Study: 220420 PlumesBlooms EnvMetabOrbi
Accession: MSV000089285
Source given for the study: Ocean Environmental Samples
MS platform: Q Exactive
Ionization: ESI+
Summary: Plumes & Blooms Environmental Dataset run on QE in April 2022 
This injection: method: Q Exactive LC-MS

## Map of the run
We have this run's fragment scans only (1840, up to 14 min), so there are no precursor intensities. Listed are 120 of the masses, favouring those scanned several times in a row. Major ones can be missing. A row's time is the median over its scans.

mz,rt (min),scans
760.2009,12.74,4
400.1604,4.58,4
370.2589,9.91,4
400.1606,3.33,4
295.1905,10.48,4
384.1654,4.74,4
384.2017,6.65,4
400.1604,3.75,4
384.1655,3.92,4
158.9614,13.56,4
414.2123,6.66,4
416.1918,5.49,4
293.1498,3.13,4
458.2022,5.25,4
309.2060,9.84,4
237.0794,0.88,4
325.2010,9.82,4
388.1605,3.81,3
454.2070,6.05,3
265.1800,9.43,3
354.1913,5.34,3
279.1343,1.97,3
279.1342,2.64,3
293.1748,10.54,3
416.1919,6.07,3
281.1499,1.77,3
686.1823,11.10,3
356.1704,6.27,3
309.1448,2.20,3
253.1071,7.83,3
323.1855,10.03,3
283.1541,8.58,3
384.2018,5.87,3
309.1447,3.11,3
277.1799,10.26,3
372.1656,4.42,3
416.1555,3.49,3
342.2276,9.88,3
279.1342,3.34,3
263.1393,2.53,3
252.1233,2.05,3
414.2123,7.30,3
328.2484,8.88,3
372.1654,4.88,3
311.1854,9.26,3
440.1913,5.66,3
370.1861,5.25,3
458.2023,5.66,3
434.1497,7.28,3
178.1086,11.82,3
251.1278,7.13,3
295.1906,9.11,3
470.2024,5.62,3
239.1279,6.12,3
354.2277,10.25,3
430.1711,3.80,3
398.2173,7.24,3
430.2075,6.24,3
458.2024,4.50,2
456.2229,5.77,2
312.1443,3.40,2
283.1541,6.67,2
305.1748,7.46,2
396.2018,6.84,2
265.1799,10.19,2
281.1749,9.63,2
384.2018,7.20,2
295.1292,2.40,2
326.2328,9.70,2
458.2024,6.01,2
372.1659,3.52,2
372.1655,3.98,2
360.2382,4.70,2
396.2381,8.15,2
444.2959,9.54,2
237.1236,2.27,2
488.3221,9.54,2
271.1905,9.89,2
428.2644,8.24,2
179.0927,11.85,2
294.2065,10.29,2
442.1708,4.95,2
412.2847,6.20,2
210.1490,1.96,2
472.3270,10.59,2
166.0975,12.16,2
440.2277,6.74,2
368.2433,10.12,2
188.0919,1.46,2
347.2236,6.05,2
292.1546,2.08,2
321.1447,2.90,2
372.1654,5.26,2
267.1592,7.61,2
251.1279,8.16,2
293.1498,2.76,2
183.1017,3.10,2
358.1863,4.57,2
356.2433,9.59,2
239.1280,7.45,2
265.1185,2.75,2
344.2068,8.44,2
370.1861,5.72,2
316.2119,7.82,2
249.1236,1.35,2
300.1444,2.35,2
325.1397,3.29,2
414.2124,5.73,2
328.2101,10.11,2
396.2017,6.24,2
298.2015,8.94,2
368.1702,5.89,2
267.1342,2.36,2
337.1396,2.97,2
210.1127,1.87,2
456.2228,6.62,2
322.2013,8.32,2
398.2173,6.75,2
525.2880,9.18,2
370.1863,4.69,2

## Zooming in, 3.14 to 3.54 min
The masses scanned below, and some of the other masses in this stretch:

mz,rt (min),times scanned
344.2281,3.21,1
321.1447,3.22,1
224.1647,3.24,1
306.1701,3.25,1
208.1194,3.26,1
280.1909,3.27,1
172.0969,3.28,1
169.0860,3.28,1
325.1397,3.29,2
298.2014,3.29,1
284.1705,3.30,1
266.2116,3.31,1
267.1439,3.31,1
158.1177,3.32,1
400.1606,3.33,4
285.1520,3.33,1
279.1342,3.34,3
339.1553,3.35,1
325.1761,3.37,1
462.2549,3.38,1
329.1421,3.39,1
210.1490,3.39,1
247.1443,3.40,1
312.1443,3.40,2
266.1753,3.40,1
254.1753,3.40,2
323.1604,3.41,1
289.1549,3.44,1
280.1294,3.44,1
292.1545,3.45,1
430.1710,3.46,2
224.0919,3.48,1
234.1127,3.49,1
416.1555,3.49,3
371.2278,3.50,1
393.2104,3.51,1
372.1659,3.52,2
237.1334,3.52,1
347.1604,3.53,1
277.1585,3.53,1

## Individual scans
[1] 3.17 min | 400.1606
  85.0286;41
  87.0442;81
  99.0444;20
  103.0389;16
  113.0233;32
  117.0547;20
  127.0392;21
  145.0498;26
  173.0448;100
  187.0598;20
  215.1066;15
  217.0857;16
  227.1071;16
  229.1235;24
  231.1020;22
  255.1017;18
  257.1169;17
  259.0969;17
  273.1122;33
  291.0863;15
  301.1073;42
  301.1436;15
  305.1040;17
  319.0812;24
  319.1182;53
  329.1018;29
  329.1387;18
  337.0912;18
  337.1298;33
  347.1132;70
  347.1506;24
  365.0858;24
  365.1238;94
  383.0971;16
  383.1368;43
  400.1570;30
C18H26NO9+; most likely C18H22O9 as [M+NH4]+. No structure assigned.
Assigned peaks:
  85.0286 = C4H5O2+
  87.0442 = C4H7O2+
  99.0444 = C5H7O2+
  103.0389 = C4H7O3+
  113.0233 = C5H5O3+
  117.0547 = C5H9O3+
  127.0392 = C6H7O3+
  145.0498 = C6H9O4+
  173.0448 = C7H9O5+
  187.0598 = C8H11O5+
  215.1066 = C14H15O2+
  217.0857 = C13H13O3+
  227.1071 = C15H15O2+
  231.1020 = C14H15O3+
  255.1017 = C16H15O3+
  257.1169 = C16H17O3+
  259.0969 = C15H15O4+
  273.1122 = C16H17O4+
  291.0863 = C15H15O6+
  301.1073 = C17H17O5+
  319.0812 = C16H15O7+
  319.1182 = C17H19O6+
  329.1018 = C18H17O6+
  337.0912 = C16H17O8+
  347.1132 = C18H19O7+
  365.1238 = C18H21O8+
  400.1570 = C18H26NO9+ precursor

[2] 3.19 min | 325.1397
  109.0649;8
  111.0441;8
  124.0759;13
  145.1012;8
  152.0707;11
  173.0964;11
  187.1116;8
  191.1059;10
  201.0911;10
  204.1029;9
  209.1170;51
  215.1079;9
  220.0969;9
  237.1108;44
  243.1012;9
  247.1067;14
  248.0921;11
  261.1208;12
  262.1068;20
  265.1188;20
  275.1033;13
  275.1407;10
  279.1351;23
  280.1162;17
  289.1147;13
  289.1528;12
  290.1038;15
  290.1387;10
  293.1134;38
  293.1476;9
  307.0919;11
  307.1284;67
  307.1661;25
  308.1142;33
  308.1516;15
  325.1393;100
Ion formula C15H21N2O6+; adduct and structure open.
Assigned peaks:
  109.0649 = C7H9O+
  111.0441 = C6H7O2+
  124.0759 = C7H10NO+
  145.1012 = C11H13+
  152.0707 = C8H10NO2+
  173.0964 = C12H13O+
  187.1116 = C13H15O+
  191.1059 = C12H15O2+
  201.0911 = C13H13O2+
  204.1029 = C12H14NO2+
  209.1170 = C12H17O3+
  220.0969 = C12H14NO3+
  248.0921 = C13H14NO4+
  262.1068 = C14H16NO4+
  265.1188 = C13H17N2O4+
  275.1033 = C14H15N2O4+
  279.1351 = C14H19N2O4+
  293.1134 = C14H17N2O5+
  307.1284 = C15H19N2O5+
  325.1393 = C15H21N2O6+ precursor

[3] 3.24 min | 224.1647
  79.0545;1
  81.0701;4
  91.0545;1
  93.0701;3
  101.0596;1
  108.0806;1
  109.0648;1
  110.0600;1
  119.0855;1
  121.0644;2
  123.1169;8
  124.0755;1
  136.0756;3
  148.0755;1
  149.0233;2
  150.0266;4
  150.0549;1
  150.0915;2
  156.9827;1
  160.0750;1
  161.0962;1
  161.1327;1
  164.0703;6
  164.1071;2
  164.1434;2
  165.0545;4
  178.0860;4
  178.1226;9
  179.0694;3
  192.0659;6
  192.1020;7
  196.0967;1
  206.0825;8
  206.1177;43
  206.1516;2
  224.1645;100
Best ion formula, uncertain: C13H22NO2+. The call may need more than this one scan.

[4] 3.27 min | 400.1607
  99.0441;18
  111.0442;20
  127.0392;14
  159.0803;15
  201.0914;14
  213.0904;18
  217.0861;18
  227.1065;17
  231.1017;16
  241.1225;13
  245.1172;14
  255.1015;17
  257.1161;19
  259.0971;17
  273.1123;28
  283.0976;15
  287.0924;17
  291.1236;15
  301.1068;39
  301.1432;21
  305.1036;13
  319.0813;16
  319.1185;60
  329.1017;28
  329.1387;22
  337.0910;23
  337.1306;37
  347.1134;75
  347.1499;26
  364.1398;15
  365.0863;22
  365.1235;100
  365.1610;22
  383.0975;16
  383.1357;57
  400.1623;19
C18H26NO9+; most likely C18H22O9 as [M+NH4]+. No structure assigned.
Assigned peaks:
  99.0441 = C5H7O2+
  111.0442 = C6H7O2+
  127.0392 = C6H7O3+
  159.0803 = C11H11O+
  201.0914 = C13H13O2+
  213.0904 = C14H13O2+
  217.0861 = C13H13O3+
  227.1065 = C15H15O2+
  231.1017 = C14H15O3+
  241.1225 = C16H17O2+
  245.1172 = C15H17O3+
  255.1015 = C16H15O3+
  259.0971 = C15H15O4+
  273.1123 = C16H17O4+
  283.0976 = C17H15O4+
  287.0924 = C16H15O5+
  291.1236 = C16H19O5+
  301.1068 = C17H17O5+
  319.0813 = C16H15O7+
  319.1185 = C17H19O6+
  329.1017 = C18H17O6+
  347.1134 = C18H19O7+
  364.1398 = C18H22NO7+
  365.1235 = C18H21O8+
  400.1623 = C18H26NO9+ precursor

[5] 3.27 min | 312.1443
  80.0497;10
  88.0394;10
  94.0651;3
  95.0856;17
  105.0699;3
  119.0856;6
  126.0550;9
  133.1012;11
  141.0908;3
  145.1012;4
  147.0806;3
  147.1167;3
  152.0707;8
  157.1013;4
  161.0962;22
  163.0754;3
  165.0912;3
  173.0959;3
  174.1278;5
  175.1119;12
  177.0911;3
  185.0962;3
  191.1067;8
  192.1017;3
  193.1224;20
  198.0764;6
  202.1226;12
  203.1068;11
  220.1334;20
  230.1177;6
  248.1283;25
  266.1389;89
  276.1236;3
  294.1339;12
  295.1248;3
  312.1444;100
Putatively 3-Pyrrolidineacetic acid, 2-carboxy-4-[(1Z,3E,5R)-5-carboxy-1-methyl-1,3-hexadien-1-yl]-, (2S,3S,4S)- (C15H21NO6, [M+H]+): CC(=CC=CC(C)C(=O)O)C1CNC(C(=O)O)C1CC(=O)O. Belongs to Carboxylic acids and derivatives.
Assigned peaks:
  80.0497 = C5H6N+
  88.0394 = C3H6NO2+
  94.0651 = C6H8N+
  95.0856 = C7H11+
  105.0699 = C8H9+
  119.0856 = C9H11+
  126.0550 = C6H8NO2+
  133.1012 = C10H13+
  141.0908 = C8H13O2+
  145.1012 = C11H13+
  147.0806 = C10H11O+
  147.1167 = C11H15+
  152.0707 = C8H10NO2+
  157.1013 = C12H13+
  161.0962 = C11H13O+
  163.0754 = C10H11O2+
  165.0912 = C10H13O2+
  173.0959 = C12H13O+
  174.1278 = C12H16N+
  175.1119 = C12H15O+
  177.0911 = C11H13O2+
  185.0962 = C13H13O+
  191.1067 = C12H15O2+
  192.1017 = C11H14NO2+
  193.1224 = C12H17O2+
  198.0764 = C9H12NO4+
  202.1226 = C13H16NO+
  203.1068 = C13H15O2+
  220.1334 = C13H18NO2+
  230.1177 = C14H16NO2+
  248.1283 = C14H18NO3+
  266.1389 = C14H20NO4+
  276.1236 = C15H18NO4+
  294.1339 = C15H20NO5+
  312.1444 = C15H22NO6+ precursor

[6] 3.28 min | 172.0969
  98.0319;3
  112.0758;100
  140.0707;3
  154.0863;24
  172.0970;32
Ion formula C8H14NO3+; adduct and structure open.
Assigned peaks:
  112.0758 = C6H10NO+
  154.0863 = C8H12NO2+
  172.0970 = C8H14NO3+ precursor

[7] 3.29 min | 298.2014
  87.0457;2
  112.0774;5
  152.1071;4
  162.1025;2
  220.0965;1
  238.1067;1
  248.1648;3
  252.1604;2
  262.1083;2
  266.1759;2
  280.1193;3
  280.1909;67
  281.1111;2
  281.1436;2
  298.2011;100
C16H28NO4+; most likely C16H27NO4 as [M+H]+. No structure assigned.
Assigned peaks:
  152.1071 = C9H14NO+
  248.1648 = C15H22NO2+
  280.1909 = C16H26NO3+
  298.2011 = C16H28NO4+ precursor

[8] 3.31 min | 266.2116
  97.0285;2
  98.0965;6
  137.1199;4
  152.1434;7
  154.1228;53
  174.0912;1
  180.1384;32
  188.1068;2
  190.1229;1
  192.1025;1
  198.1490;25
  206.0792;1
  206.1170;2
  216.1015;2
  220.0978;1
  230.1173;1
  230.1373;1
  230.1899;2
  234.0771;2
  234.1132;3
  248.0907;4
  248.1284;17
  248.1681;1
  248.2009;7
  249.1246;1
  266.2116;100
Ion formula C16H28NO2+; adduct and structure open.
Assigned peaks:
  98.0965 = C6H12N+
  152.1434 = C10H18N+
  154.1228 = C9H16NO+
  180.1384 = C11H18NO+
  198.1490 = C11H20NO2+
  230.1899 = C16H24N+
  248.2009 = C16H26NO+
  266.2116 = C16H28NO2+ precursor

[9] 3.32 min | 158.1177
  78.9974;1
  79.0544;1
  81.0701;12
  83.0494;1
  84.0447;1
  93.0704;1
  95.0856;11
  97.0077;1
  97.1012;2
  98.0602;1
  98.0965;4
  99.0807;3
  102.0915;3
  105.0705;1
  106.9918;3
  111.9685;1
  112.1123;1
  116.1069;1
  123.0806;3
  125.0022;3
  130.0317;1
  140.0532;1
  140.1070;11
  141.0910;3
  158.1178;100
Ion formula C8H16NO2+; adduct and structure open.
Assigned peaks:
  79.0544 = C6H7+
  81.0701 = C6H9+
  83.0494 = C5H7O+
  84.0447 = C4H6NO+
  93.0704 = C7H9+
  95.0856 = C7H11+
  97.1012 = C7H13+
  98.0602 = C5H8NO+
  98.0965 = C6H12N+
  99.0807 = C6H11O+
  102.0915 = C5H12NO+
  105.0705 = C8H9+
  112.1123 = C7H14N+
  116.1069 = C6H14NO+
  123.0806 = C8H11O+
  140.1070 = C8H14NO+
  141.0910 = C8H13O2+
  158.1178 = C8H16NO2+ precursor

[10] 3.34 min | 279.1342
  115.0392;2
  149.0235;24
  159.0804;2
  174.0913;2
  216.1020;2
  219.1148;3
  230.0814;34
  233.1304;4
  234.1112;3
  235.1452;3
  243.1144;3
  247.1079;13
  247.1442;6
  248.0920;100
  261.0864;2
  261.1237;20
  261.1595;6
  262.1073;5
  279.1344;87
Ion formula C14H19N2O4+; adduct and structure open.
Assigned peaks:
  149.0235 = C8H5O3+
  230.0814 = C13H12NO3+
  247.1079 = C13H15N2O3+
  248.0920 = C13H14NO4+
  261.1237 = C14H17N2O3+
  262.1073 = C14H16NO4+
  279.1344 = C14H19N2O4+ precursor

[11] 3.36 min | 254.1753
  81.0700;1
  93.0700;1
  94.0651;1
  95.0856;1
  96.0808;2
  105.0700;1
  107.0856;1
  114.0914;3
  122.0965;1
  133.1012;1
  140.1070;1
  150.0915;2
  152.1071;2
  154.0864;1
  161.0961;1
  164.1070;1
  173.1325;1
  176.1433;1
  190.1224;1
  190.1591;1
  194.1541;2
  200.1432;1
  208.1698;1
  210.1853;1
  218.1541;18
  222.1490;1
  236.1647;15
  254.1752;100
C14H24NO3+; most likely C14H23NO3 as [M+H]+. No structure assigned.
Assigned peaks:
  95.0856 = C7H11+
  96.0808 = C6H10N+
  105.0700 = C8H9+
  114.0914 = C6H12NO+
  140.1070 = C8H14NO+
  150.0915 = C9H12NO+
  152.1071 = C9H14NO+
  164.1070 = C10H14NO+
  176.1433 = C12H18N+
  190.1224 = C12H16NO+
  190.1591 = C13H20N+
  194.1541 = C12H20NO+
  208.1698 = C13H22NO+
  210.1853 = C13H24NO+
  218.1541 = C14H20NO+
  222.1490 = C13H20NO2+
  236.1647 = C14H22NO2+
  254.1752 = C14H24NO3+ precursor

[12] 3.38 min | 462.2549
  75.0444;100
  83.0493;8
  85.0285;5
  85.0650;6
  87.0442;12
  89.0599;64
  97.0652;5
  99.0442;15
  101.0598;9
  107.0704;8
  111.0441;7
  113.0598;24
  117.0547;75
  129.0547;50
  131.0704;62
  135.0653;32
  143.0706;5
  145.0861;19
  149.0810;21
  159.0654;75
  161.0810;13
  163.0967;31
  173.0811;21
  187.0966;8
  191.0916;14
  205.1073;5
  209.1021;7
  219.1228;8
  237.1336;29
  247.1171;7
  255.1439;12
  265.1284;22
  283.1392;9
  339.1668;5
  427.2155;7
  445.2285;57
C18H40NO12+; most likely C18H36O12 as [M+NH4]+. No structure assigned.
Assigned peaks:
  75.0444 = C3H7O2+
  83.0493 = C5H7O+
  85.0285 = C4H5O2+
  85.0650 = C5H9O+
  87.0442 = C4H7O2+
  89.0599 = C4H9O2+
  97.0652 = C6H9O+
  99.0442 = C5H7O2+
  101.0598 = C5H9O2+
  107.0704 = C4H11O3+
  111.0441 = C6H7O2+
  113.0598 = C6H9O2+
  117.0547 = C5H9O3+
  129.0547 = C6H9O3+
  131.0704 = C6H11O3+
  135.0653 = C5H11O4+
  143.0706 = C7H11O3+
  145.0861 = C7H13O3+
  149.0810 = C6H13O4+
  159.0654 = C7H11O4+
  161.0810 = C7H13O4+
  163.0967 = C7H15O4+
  173.0811 = C8H13O4+
  187.0966 = C9H15O4+
  191.0916 = C8H15O5+
  205.1073 = C9H17O5+
  209.1021 = C8H17O6+
  219.1228 = C10H19O5+
  237.1336 = C10H21O6+
  247.1171 = C11H19O6+
  255.1439 = C10H23O7+
  283.1392 = C11H23O8+
  445.2285 = C18H37O12+

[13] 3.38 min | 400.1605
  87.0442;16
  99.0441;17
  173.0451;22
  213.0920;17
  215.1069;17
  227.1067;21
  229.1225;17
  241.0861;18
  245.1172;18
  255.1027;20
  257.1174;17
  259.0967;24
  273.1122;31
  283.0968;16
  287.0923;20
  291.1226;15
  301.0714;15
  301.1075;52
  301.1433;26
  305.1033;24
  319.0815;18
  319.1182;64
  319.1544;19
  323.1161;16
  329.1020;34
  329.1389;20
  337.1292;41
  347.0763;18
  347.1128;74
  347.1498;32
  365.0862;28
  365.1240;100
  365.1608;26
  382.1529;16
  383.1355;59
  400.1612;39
C18H26NO9+; most likely C18H22O9 as [M+NH4]+. No structure assigned.
Assigned peaks:
  87.0442 = C4H7O2+
  99.0441 = C5H7O2+
  173.0451 = C7H9O5+
  213.0920 = C14H13O2+
  215.1069 = C14H15O2+
  227.1067 = C15H15O2+
  229.1225 = C15H17O2+
  241.0861 = C15H13O3+
  245.1172 = C15H17O3+
  255.1027 = C16H15O3+
  257.1174 = C16H17O3+
  259.0967 = C15H15O4+
  273.1122 = C16H17O4+
  283.0968 = C17H15O4+
  287.0923 = C16H15O5+
  291.1226 = C16H19O5+
  301.0714 = C16H13O6+
  301.1075 = C17H17O5+
  319.0815 = C16H15O7+
  319.1182 = C17H19O6+
  329.1020 = C18H17O6+
  337.1292 = C17H21O7+
  347.1128 = C18H19O7+
  365.1240 = C18H21O8+
  400.1612 = C18H26NO9+ precursor

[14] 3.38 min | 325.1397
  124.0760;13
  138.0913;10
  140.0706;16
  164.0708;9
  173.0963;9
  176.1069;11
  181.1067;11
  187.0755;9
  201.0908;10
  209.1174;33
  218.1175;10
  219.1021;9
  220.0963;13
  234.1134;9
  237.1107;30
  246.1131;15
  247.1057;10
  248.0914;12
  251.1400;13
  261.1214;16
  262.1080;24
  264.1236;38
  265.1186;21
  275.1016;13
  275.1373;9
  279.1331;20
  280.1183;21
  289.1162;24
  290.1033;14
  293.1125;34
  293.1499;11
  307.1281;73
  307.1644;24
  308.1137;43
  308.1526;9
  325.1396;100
Ion formula C15H21N2O6+; adduct and structure open. A better scan would help confirm this.
Assigned peaks:
  124.0760 = C7H10NO+
  138.0913 = C8H12NO+
  140.0706 = C7H10NO2+
  164.0708 = C9H10NO2+
  173.0963 = C12H13O+
  176.1069 = C11H14NO+
  181.1067 = C7H17O5+
  187.0755 = C12H11O2+
  201.0908 = C13H13O2+
  209.1174 = C12H17O3+
  218.1175 = C13H16NO2+
  219.1021 = C13H15O3+
  220.0963 = C12H14NO3+
  234.1134 = C13H16NO3+
  246.1131 = C14H16NO3+
  248.0914 = C13H14NO4+
  251.1400 = C13H19N2O3+
  262.1080 = C14H16NO4+
  264.1236 = C14H18NO4+
  265.1186 = C13H17N2O4+
  280.1183 = C14H18NO5+
  290.1033 = C15H16NO5+
  293.1125 = C14H17N2O5+
  308.1137 = C15H18NO6+
  325.1396 = C15H21N2O6+ precursor

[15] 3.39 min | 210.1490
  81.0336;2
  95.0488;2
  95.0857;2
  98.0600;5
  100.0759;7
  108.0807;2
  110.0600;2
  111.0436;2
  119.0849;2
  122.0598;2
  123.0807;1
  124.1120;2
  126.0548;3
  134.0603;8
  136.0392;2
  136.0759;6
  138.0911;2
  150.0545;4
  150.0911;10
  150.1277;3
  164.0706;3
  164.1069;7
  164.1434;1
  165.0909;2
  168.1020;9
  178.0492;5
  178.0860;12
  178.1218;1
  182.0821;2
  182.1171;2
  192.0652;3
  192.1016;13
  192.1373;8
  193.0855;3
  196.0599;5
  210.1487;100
C12H20NO2+; most likely C12H19NO2 as [M+H]+. No structure assigned.
Assigned peaks:
  81.0336 = C5H5O+
  95.0488 = C6H7O+
  95.0857 = C7H11+
  98.0600 = C5H8NO+
  100.0759 = C5H10NO+
  108.0807 = C7H10N+
  110.0600 = C6H8NO+
  111.0436 = C6H7O2+
  119.0849 = C9H11+
  122.0598 = C7H8NO+
  123.0807 = C8H11O+
  124.1120 = C8H14N+
  126.0548 = C6H8NO2+
  136.0759 = C8H10NO+
  138.0911 = C8H12NO+
  150.0911 = C9H12NO+
  150.1277 = C10H16N+
  164.1069 = C10H14NO+
  164.1434 = C11H18N+
  165.0909 = C10H13O2+
  168.1020 = C9H14NO2+
  178.1218 = C11H16NO+
  182.1171 = C10H16NO2+
  210.1487 = C12H20NO2+ precursor

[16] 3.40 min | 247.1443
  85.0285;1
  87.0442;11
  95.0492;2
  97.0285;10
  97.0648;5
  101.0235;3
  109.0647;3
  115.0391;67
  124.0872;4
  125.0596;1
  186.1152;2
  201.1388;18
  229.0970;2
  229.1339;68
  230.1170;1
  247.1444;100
Ion formula C14H19N2O2+; adduct and structure open.
Assigned peaks:
  87.0442 = C4H7O2+
  97.0285 = C5H5O2+
  97.0648 = C6H9O+
  201.1388 = C13H17N2+
  229.1339 = C14H17N2O+
  247.1444 = C14H19N2O2+ precursor

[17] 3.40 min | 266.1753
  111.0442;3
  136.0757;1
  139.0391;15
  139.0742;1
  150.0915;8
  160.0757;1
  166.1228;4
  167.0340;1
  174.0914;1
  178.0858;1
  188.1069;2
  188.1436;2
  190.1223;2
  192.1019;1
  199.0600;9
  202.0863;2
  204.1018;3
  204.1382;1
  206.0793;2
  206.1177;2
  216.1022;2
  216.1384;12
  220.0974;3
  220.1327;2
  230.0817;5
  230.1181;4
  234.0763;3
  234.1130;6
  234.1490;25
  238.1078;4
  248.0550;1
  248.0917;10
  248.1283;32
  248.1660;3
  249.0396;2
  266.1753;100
C15H24NO3+; most likely C15H23NO3 as [M+H]+. No structure assigned.

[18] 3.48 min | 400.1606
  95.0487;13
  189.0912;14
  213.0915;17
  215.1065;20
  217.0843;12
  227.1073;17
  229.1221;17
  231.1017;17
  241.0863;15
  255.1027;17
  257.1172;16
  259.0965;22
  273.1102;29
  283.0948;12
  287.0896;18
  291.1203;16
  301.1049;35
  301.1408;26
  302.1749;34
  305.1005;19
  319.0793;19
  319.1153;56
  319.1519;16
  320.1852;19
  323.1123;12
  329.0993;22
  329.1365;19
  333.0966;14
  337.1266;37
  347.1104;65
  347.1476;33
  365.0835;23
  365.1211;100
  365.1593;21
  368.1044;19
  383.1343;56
Best ion formula, uncertain: C18H26NO9+. A better scan would help confirm this.

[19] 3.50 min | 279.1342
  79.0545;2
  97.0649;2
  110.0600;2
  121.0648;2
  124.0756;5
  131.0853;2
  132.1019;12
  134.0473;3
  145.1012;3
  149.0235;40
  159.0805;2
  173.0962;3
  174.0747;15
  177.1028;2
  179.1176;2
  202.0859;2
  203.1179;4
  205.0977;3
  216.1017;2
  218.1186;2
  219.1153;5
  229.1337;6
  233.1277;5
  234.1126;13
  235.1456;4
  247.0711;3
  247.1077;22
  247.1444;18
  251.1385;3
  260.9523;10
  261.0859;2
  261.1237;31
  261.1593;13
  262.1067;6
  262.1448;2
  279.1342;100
C14H19N2O4+; most likely C14H18N2O4 as [M+H]+. No structure assigned.
Assigned peaks:
  79.0545 = C6H7+
  97.0649 = C6H9O+
  110.0600 = C6H8NO+
  121.0648 = C8H9O+
  124.0756 = C7H10NO+
  131.0853 = C10H11+
  132.1019 = C6H14NO2+
  145.1012 = C11H13+
  149.0235 = C8H5O3+
  159.0805 = C11H11O+
  173.0962 = C12H13O+
  177.1028 = C10H13N2O+
  179.1176 = C10H15N2O+
  202.0859 = C12H12NO2+
  203.1179 = C12H15N2O+
  205.0977 = C11H13N2O2+
  216.1017 = C13H14NO2+
  218.1186 = C13H16NO2+
  233.1277 = C13H17N2O2+
  234.1126 = C13H16NO3+
  247.1077 = C13H15N2O3+
  251.1385 = C13H19N2O3+
  261.1237 = C14H17N2O3+
  262.1067 = C14H16NO4+
  279.1342 = C14H19N2O4+ precursor

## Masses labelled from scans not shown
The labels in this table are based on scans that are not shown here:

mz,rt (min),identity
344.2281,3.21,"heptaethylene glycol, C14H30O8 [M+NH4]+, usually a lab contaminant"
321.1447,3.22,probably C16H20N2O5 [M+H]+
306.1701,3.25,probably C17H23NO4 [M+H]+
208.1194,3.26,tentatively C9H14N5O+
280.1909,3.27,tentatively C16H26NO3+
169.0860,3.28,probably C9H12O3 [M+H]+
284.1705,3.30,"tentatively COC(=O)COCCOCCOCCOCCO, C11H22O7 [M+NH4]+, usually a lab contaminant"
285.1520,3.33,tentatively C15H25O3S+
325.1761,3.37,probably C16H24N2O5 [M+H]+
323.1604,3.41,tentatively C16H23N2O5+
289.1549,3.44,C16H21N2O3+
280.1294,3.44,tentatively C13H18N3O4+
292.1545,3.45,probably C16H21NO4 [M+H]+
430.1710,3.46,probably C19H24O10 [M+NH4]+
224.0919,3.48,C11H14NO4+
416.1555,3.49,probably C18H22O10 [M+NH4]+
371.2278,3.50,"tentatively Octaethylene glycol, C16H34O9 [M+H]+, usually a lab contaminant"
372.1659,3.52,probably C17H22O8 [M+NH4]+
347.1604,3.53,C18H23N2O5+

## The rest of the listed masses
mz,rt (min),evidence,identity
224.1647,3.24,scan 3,tentatively C13H22NO2+
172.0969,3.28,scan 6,C8H14NO3+
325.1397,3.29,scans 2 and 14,C15H21N2O6+
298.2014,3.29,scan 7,probably C16H27NO4 [M+H]+
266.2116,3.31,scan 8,C16H28NO2+
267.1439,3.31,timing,"probably [M+H]+ of the molecule that gives 284.1705 (tentatively COC(=O)COCCOCCOCCOCCO), usually a lab contaminant"
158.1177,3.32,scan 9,C8H16NO2+
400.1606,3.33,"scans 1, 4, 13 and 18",probably C18H22O9 [M+NH4]+
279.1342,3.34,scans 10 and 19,probably C14H18N2O4 [M+H]+
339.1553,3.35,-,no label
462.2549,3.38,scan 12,probably C18H36O12 [M+NH4]+
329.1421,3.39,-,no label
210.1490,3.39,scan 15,probably C12H19NO2 [M+H]+
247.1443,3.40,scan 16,C14H19N2O2+
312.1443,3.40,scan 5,"putatively 3-Pyrrolidineacetic acid, 2-carboxy-4-[(1Z,3E,5R)-5-carboxy-1-methyl-1,3-hexadien-1-yl]-, (2S,3S,4S)-, C15H21NO6 [M+H]+"
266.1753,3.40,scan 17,probably C15H23NO3 [M+H]+
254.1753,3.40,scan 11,probably C14H23NO3 [M+H]+
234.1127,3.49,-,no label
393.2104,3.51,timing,"probably [M+Na]+ of the molecule that gives 371.2278 (tentatively Octaethylene glycol), usually a lab contaminant"
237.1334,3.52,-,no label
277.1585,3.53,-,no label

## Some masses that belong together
- At 3.30 min, 2 masses probably come from one molecule, tentatively COC(=O)COCCOCCOCCOCCO (C11H22O7), usually a lab contaminant: 284.1705 [M+NH4]+ and 267.1439 [M+H]+.
- At 3.50 min, 2 masses probably come from one molecule, tentatively Octaethylene glycol (C16H34O9), usually a lab contaminant: 371.2278 [M+H]+ and 393.2104 [M+Na]+.